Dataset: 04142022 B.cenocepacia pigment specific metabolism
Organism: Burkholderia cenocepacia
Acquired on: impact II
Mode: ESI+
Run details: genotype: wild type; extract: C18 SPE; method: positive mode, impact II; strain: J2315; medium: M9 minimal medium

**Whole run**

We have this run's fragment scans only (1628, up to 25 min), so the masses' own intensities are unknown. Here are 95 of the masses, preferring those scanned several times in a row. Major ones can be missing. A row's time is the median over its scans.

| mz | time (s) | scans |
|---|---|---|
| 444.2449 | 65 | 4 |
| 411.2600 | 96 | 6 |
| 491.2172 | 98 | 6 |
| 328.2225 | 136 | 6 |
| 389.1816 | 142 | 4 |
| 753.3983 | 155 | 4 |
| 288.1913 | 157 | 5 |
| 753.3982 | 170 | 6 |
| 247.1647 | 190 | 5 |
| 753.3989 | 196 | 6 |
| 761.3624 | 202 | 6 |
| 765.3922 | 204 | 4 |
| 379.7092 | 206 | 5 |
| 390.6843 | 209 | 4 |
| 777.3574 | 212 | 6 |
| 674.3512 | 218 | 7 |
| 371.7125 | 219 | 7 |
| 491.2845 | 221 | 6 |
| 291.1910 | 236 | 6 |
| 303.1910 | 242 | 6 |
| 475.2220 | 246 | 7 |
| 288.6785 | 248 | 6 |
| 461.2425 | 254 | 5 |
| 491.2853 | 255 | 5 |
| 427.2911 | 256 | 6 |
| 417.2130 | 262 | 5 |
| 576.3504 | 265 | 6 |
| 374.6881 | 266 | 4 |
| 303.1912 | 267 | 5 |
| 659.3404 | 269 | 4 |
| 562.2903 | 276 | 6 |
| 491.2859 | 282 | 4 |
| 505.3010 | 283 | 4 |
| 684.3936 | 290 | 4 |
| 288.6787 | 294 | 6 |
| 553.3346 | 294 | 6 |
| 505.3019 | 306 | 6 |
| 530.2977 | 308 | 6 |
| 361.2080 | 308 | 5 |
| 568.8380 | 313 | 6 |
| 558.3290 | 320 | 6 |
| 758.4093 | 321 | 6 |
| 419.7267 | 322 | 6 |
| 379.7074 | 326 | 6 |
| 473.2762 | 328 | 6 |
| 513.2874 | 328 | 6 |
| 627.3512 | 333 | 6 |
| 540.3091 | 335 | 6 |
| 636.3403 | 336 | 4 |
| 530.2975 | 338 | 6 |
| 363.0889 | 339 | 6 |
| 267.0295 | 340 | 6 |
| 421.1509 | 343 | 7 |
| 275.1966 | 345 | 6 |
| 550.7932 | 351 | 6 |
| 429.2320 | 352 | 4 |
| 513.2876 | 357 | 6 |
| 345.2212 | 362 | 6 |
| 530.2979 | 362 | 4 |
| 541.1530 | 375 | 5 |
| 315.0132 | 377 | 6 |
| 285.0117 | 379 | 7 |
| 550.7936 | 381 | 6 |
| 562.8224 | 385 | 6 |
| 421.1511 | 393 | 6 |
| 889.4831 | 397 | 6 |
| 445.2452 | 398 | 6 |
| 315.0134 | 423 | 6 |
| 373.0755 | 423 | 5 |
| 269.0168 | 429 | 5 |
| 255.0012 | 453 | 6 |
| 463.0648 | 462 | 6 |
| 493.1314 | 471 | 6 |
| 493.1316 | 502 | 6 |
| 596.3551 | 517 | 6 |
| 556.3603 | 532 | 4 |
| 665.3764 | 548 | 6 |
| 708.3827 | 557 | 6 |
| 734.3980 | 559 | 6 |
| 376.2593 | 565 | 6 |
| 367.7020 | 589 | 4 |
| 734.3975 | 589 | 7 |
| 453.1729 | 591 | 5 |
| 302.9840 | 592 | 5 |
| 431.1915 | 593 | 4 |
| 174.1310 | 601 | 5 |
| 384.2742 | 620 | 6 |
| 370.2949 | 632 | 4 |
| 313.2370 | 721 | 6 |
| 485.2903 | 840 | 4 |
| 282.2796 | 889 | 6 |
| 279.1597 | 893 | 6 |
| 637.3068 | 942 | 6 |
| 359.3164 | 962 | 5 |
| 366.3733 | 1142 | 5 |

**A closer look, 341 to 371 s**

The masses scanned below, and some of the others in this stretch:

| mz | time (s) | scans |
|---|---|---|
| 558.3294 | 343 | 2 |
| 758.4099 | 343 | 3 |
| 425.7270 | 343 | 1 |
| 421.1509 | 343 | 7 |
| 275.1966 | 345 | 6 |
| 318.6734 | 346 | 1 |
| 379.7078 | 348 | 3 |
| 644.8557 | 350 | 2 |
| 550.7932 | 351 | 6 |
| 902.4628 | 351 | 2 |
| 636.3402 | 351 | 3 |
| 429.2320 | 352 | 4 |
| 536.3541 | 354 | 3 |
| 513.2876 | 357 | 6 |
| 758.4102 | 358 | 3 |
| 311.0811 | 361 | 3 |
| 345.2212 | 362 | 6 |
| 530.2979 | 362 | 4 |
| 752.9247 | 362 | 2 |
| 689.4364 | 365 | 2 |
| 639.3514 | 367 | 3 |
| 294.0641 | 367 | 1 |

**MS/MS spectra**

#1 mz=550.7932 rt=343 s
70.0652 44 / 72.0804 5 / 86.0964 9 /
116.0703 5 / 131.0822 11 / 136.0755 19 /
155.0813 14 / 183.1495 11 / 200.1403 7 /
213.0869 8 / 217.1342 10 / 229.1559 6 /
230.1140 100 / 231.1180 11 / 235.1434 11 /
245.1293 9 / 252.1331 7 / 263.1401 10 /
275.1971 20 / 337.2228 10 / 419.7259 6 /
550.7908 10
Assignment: By mass alone: 116.0703 C5H10NO2+, 86.0964 C5H12N+, 70.0652 C4H8N+.

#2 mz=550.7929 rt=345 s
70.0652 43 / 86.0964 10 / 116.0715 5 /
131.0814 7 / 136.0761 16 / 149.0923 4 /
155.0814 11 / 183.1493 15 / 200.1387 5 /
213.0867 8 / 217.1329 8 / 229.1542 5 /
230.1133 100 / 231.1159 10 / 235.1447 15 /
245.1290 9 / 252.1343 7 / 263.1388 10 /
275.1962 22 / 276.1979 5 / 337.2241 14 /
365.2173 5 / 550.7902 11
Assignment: By mass alone: 136.0761 C8H10NO+, 131.0814 C5H11N2O2+, 116.0715 C5H10NO2+, 86.0964 C5H12N+, 70.0652 C4H8N+.

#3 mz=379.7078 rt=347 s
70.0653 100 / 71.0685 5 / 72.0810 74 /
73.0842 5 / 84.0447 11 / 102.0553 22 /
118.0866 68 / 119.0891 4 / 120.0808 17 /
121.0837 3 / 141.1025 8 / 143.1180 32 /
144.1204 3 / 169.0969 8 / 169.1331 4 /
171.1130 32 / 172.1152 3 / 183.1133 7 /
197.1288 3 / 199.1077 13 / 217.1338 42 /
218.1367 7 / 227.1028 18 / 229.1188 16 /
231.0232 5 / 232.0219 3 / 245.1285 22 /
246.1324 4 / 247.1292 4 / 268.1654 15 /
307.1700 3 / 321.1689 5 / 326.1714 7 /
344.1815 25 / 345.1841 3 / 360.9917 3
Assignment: By mass alone: 141.1025 C7H13N2O+, 120.0808 C8H10N+, 118.0866 C5H12NO2+, 102.0553 C4H8NO2+, 84.0447 C4H6NO+, 72.0810 C4H10N+, 70.0653 C4H8N+.

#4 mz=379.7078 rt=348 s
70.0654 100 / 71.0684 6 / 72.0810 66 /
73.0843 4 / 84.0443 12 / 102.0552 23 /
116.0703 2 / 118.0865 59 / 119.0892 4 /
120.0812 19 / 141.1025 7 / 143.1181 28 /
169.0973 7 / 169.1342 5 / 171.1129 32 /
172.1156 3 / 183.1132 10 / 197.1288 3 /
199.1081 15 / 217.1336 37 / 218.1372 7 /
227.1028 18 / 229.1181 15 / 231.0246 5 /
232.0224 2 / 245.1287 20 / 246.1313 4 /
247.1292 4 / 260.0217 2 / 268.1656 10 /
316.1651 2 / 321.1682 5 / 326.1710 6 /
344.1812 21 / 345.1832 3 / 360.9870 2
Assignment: By mass alone: 143.1181 C7H15N2O+, 141.1025 C7H13N2O+, 120.0812 C8H10N+, 118.0865 C5H12NO2+, 102.0552 C4H8NO2+, 84.0443 C4H6NO+, 72.0810 C4H10N+, 70.0654 C4H8N+.

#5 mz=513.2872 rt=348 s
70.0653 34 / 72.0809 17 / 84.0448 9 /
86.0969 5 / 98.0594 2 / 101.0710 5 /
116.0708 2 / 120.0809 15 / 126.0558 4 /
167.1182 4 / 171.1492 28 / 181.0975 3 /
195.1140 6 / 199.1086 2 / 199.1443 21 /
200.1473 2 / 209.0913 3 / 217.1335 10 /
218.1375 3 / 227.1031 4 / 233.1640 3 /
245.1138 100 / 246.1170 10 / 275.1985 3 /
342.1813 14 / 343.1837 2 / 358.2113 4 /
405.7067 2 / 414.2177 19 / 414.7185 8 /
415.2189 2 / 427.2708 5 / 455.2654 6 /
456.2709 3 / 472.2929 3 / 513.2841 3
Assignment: By mass alone: 120.0809 C8H10N+, 101.0710 C4H9N2O+, 86.0969 C5H12N+, 84.0448 C4H6NO+, 72.0809 C4H10N+, 70.0653 C4H8N+.

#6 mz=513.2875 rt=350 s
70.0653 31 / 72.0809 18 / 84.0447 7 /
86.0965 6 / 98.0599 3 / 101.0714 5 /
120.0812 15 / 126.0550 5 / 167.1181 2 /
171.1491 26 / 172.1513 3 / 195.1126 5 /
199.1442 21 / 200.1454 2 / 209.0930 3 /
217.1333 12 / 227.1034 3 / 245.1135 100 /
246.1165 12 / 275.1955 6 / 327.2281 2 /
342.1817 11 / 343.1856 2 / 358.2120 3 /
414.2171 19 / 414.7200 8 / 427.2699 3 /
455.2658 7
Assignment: By mass alone: 120.0812 C8H10N+, 86.0965 C5H12N+, 84.0447 C4H6NO+, 72.0809 C4H10N+, 70.0653 C4H8N+.

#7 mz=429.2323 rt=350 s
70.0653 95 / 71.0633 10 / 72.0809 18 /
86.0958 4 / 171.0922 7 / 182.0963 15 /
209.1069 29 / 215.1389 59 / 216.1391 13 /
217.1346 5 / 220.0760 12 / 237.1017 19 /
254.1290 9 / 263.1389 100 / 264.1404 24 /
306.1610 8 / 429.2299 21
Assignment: By mass alone: 171.0922 C11H11N2+, 72.0809 C4H10N+, 70.0653 C4H8N+.

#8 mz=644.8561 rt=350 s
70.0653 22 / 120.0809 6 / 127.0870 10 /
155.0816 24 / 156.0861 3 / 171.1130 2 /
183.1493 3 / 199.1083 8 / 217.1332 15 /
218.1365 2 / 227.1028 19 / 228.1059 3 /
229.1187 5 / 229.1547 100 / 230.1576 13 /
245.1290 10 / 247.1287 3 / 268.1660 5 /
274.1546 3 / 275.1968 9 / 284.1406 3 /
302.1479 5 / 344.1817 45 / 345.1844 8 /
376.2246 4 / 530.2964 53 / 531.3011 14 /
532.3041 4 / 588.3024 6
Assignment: By mass alone: 127.0870 C6H11N2O+, 120.0809 C8H10N+, 70.0653 C4H8N+.

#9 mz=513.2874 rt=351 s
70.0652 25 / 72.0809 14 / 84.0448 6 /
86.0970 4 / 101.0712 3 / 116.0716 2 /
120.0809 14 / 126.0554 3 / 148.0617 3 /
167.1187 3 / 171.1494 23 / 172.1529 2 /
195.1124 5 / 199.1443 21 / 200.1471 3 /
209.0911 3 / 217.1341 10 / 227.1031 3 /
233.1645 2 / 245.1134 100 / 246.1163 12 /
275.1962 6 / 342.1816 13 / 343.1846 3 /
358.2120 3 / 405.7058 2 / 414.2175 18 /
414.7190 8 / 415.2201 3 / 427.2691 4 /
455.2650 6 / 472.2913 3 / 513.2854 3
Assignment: By mass alone: 120.0809 C8H10N+, 84.0448 C4H6NO+, 72.0809 C4H10N+, 70.0652 C4H8N+.

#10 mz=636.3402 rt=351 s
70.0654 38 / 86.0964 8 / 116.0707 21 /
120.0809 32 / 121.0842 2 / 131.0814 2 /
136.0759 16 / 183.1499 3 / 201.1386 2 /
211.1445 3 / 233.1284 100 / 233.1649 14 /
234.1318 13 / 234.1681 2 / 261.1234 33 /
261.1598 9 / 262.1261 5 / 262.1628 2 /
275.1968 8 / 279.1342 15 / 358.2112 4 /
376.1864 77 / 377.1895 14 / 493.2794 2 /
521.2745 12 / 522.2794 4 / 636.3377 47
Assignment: C34H46N5O7+; most likely C34H45N5O7 as [M+H]+. No structure assigned. Confidence 0.97.
Possible structures for C34H45N5O7 [M+H]+ (probability): CCC(C)C(NC(=O)C(N)Cc1ccccc1)C(=O)N1CCCC1C(=O)NC(Cc1ccc(O)cc1)C(=O)N1CCCC1C(=O)O (in silico) (0.07); CC(C)CC(NC(=O)C(N)Cc1ccccc1)C(=O)N1CCCC1C(=O)NC(Cc1ccc(O)cc1)C(=O)N1CCCC1C(=O)O (in silico) (0.03); something else (0.90)
Fragment ions: m/z 70.0654 C4H8N+; m/z 86.0964 C5H12N+; m/z 116.0707 C5H10NO2+; m/z 120.0809 C8H10N+; m/z 136.0759 C8H10NO+; m/z 233.1284 C13H17N2O2+; m/z 233.1649 C14H21N2O+; m/z 261.1234 C14H17N2O3+; m/z 261.1598 C15H21N2O2+; m/z 275.1968 C13H27N2O4+; m/z 279.1342 C14H19N2O4+; m/z 376.1864 C19H26N3O5+; m/z 521.2745 C29H37N4O5+; m/z 636.3377 precursor

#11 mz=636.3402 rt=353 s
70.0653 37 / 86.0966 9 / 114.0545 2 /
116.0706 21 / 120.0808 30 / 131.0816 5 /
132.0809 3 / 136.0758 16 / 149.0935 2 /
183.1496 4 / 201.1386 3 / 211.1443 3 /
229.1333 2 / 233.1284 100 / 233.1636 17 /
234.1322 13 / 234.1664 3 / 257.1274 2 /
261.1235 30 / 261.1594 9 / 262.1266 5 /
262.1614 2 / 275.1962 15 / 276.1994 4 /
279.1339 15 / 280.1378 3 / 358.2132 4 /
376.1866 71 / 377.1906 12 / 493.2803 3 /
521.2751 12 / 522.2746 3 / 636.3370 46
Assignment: C34H46N5O7+; most likely C34H45N5O7 as [M+H]+. No structure assigned. Confidence 0.99.
Fragment ions: m/z 70.0653 C4H8N+; m/z 86.0966 C5H12N+; m/z 116.0706 C5H10NO2+; m/z 120.0808 C8H10N+; m/z 131.0816 C5H11N2O2+; m/z 136.0758 C8H10NO+; m/z 233.1284 C13H17N2O2+; m/z 261.1235 C14H17N2O3+; m/z 261.1594 C15H21N2O2+; m/z 275.1962 C13H27N2O4+; m/z 279.1339 C14H19N2O4+; m/z 358.2132 C20H28N3O3+; m/z 376.1866 C19H26N3O5+; m/z 521.2751 C29H37N4O5+; m/z 636.3370 precursor

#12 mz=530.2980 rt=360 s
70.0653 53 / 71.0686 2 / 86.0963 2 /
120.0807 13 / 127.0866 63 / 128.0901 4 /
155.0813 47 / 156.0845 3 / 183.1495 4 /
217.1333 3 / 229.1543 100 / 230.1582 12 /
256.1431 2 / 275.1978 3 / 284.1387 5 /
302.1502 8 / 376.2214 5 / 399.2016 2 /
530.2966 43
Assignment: C27H40N5O6+; most likely C27H39N5O6 as [M+H]+. No structure assigned. Confidence 1.00. Class: Polypeptides.
Possible structures for C27H39N5O6 [M+H]+ (probability): CCC(C)C(NC(=O)C1CCCN1C(=O)C(Cc1ccccc1)NC(=O)C1CCCN1C(=O)CN)C(=O)O (0.49); CC(C)CC(NC(=O)C1CCCN1C(=O)C(Cc1ccccc1)NC(=O)C1CCCN1C(=O)CN)C(=O)O (0.21); something else (0.30)
Fragment ions: m/z 70.0653 C4H8N+; m/z 120.0807 C8H10N+; m/z 127.0866 C6H11N2O+; m/z 155.0813 C7H11N2O2+; m/z 229.1543 C11H21N2O3+; m/z 284.1387 C16H18N3O2+; m/z 302.1502 C16H20N3O3+; m/z 376.2214 C15H30N5O6+; m/z 530.2966 precursor

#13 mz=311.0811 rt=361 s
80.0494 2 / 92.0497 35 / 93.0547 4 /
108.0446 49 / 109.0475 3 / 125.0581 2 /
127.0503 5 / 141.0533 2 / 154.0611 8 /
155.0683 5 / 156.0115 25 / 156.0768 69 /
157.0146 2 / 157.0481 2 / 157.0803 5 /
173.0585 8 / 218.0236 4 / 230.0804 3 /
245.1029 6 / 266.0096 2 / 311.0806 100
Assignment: Sulfadimethoxine, C12H14N4O4S, [M+H]+, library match (level 2). SMILES COc1cc(NS(=O)(=O)c2ccc(N)cc2)nc(OC)n1 The spectrum does not separate it from Sulfadoxine (COc1ncnc(NS(=O)(=O)c2ccc(N)cc2)c1OC). (Benzene and substituted derivatives).
Fragment ions: m/z 80.0494 C5H6N+; m/z 92.0497 C6H6N+; m/z 108.0446 C6H6NO+; m/z 127.0503 C5H7N2O2+; m/z 154.0611 C6H8N3O2+; m/z 156.0115 C6H6NO2S+; m/z 156.0768 C6H10N3O2+; m/z 173.0585 C9H7N3O+•; m/z 218.0236 C6H8N3O4S+ (C6H7N lost); m/z 245.1029 C12H13N4O2+ (H2O2S lost); m/z 311.0806 precursor

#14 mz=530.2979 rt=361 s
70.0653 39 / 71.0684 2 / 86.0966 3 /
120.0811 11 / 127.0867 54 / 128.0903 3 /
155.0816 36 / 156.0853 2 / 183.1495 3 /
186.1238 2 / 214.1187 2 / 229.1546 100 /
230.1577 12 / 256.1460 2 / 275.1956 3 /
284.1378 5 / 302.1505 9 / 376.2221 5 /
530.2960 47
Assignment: C27H40N5O6+; most likely C27H39N5O6 as [M+H]+. No structure assigned. Confidence 1.00. Class: Polypeptides.
Possible structures for C27H39N5O6 [M+H]+ (probability): CCC(C)C(NC(=O)C1CCCN1C(=O)C(Cc1ccccc1)NC(=O)C1CCCN1C(=O)CN)C(=O)O (0.49); CC(C)CC(NC(=O)C1CCCN1C(=O)C(Cc1ccccc1)NC(=O)C1CCCN1C(=O)CN)C(=O)O (0.21); something else (0.30)
Fragment ions: m/z 70.0653 C4H8N+; m/z 120.0811 C8H10N+; m/z 127.0867 C6H11N2O+; m/z 155.0816 C7H11N2O2+; m/z 229.1546 C11H21N2O3+; m/z 302.1505 C16H20N3O3+; m/z 376.2221 C20H30N3O4+; m/z 530.2960 precursor

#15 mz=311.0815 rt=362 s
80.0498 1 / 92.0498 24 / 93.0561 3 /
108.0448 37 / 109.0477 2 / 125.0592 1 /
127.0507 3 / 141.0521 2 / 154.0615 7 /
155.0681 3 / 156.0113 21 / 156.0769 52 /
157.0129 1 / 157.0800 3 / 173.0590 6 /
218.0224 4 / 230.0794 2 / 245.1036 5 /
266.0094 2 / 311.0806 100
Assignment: Putatively Sulfadimethoxine (C12H14N4O4S, [M+H]+): COc1cc(NS(=O)(=O)c2ccc(N)cc2)nc(OC)n1 Could also be Sulfadoxine (COc1ncnc(NS(=O)(=O)c2ccc(N)cc2)c1OC). Class: Benzene and substituted derivatives.
Fragment ions: m/z 80.0498 C5H6N+; m/z 92.0498 C6H6N+; m/z 108.0448 C6H6NO+; m/z 125.0592 C7H9O2+; m/z 127.0507 C5H7N2O2+; m/z 154.0615 C6H8N3O2+; m/z 156.0113 C6H6NO2S+; m/z 156.0769 C6H10N3O2+; m/z 218.0224 C6H8N3O4S+ (C6H7N lost); m/z 245.1036 C12H13N4O2+ (H2O2S lost); m/z 311.0806 precursor

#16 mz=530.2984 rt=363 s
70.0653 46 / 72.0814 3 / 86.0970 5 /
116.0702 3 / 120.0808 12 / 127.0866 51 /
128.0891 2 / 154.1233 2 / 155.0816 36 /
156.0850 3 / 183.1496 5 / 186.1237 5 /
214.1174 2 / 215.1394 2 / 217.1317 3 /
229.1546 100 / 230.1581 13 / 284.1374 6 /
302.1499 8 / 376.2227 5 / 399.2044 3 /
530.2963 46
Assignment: C27H40N5O6+; most likely C27H39N5O6 as [M+H]+. No structure assigned. Confidence 1.00. Class: Polypeptides.
Possible structures for C27H39N5O6 [M+H]+ (probability): CCC(C)C(NC(=O)C1CCCN1C(=O)C(Cc1ccccc1)NC(=O)C1CCCN1C(=O)CN)C(=O)O (0.49); CC(C)CC(NC(=O)C1CCCN1C(=O)C(Cc1ccccc1)NC(=O)C1CCCN1C(=O)CN)C(=O)O (0.21); something else (0.30)
Fragment ions: m/z 70.0653 C4H8N+; m/z 86.0970 C5H12N+; m/z 120.0808 C8H10N+; m/z 127.0866 C6H11N2O+; m/z 155.0816 C7H11N2O2+; m/z 183.1496 C10H19N2O+; m/z 186.1237 C8H16N3O2+; m/z 229.1546 C11H21N2O3+; m/z 302.1499 C16H20N3O3+; m/z 376.2227 C20H30N3O4+; m/z 530.2963 precursor

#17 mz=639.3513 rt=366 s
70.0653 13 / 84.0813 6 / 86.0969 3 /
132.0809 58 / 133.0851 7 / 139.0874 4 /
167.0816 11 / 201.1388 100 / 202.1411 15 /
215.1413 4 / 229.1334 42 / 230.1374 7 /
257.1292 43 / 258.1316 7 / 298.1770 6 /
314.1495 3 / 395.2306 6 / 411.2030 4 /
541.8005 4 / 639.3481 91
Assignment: C33H47N6O7+; most likely C33H46N6O7 as [M+H]+. No structure assigned. Confidence 0.95.
Fragment ions: m/z 70.0653 C4H8N+; m/z 84.0813 C5H10N+; m/z 132.0809 C9H10N+; m/z 167.0816 C8H11N2O2+; m/z 201.1388 C13H17N2+; m/z 229.1334 C14H17N2O+; m/z 257.1292 C15H17N2O2+; m/z 298.1770 C14H24N3O4+; m/z 395.2306 C19H31N4O5+; m/z 639.3481 precursor

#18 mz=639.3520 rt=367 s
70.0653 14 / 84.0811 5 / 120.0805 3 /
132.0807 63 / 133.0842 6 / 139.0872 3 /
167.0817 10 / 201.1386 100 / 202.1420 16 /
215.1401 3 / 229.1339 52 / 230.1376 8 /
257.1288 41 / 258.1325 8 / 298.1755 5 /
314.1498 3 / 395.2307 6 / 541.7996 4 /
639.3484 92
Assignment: C33H47N6O7+; most likely C33H46N6O7 as [M+H]+. No structure assigned. Confidence 0.94.
Fragment ions: m/z 70.0653 C4H8N+; m/z 84.0811 C5H10N+; m/z 132.0807 C9H10N+; m/z 167.0817 C8H11N2O2+; m/z 201.1386 C13H17N2+; m/z 229.1339 C14H17N2O+; m/z 257.1288 C15H17N2O2+; m/z 298.1755 C14H24N3O4+; m/z 639.3484 precursor

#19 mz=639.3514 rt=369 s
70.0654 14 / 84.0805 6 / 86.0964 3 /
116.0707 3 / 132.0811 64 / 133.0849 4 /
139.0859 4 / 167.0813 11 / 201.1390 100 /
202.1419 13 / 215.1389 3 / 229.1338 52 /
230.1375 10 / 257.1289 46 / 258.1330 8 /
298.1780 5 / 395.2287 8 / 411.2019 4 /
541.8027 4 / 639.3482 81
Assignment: C33H47N6O7+; most likely C33H46N6O7 as [M+H]+. No structure assigned. Confidence 0.95.
Fragment ions: m/z 70.0654 C4H8N+; m/z 84.0805 C5H10N+; m/z 132.0811 C9H10N+; m/z 167.0813 C8H11N2O2+; m/z 201.1390 C13H17N2+; m/z 229.1338 C14H17N2O+; m/z 257.1289 C15H17N2O2+; m/z 395.2287 C19H31N4O5+; m/z 639.3482 precursor

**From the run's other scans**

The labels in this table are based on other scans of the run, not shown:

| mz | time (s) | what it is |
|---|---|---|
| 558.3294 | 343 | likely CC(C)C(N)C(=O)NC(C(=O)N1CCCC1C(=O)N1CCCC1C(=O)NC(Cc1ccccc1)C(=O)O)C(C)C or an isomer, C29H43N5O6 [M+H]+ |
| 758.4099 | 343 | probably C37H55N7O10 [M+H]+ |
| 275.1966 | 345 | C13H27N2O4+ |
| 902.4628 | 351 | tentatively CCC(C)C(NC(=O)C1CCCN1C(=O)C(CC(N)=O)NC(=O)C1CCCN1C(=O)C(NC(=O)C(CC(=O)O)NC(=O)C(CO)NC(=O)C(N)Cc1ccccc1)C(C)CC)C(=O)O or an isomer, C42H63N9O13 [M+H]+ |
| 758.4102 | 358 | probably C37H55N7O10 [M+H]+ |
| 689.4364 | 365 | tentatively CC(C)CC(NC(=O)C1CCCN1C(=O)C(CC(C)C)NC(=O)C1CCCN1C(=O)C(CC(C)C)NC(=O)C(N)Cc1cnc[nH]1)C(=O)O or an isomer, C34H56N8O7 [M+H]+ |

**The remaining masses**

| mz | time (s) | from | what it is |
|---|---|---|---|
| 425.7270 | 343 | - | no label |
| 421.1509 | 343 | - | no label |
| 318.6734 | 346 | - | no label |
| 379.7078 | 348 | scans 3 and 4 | no label |
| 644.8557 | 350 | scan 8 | no label |
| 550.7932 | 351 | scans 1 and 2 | no label |
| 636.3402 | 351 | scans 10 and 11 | probably C34H45N5O7 [M+H]+ |
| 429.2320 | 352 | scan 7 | no label |
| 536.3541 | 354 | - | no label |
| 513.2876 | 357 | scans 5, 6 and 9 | no label |
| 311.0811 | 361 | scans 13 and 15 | putatively Sulfadimethoxine or an isomer, C12H14N4O4S [M+H]+, often an added standard |
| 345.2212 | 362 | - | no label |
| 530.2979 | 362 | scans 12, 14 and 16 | probably C27H39N5O6 [M+H]+ |
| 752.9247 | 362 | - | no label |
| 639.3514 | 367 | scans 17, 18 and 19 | probably C33H46N6O7 [M+H]+ |
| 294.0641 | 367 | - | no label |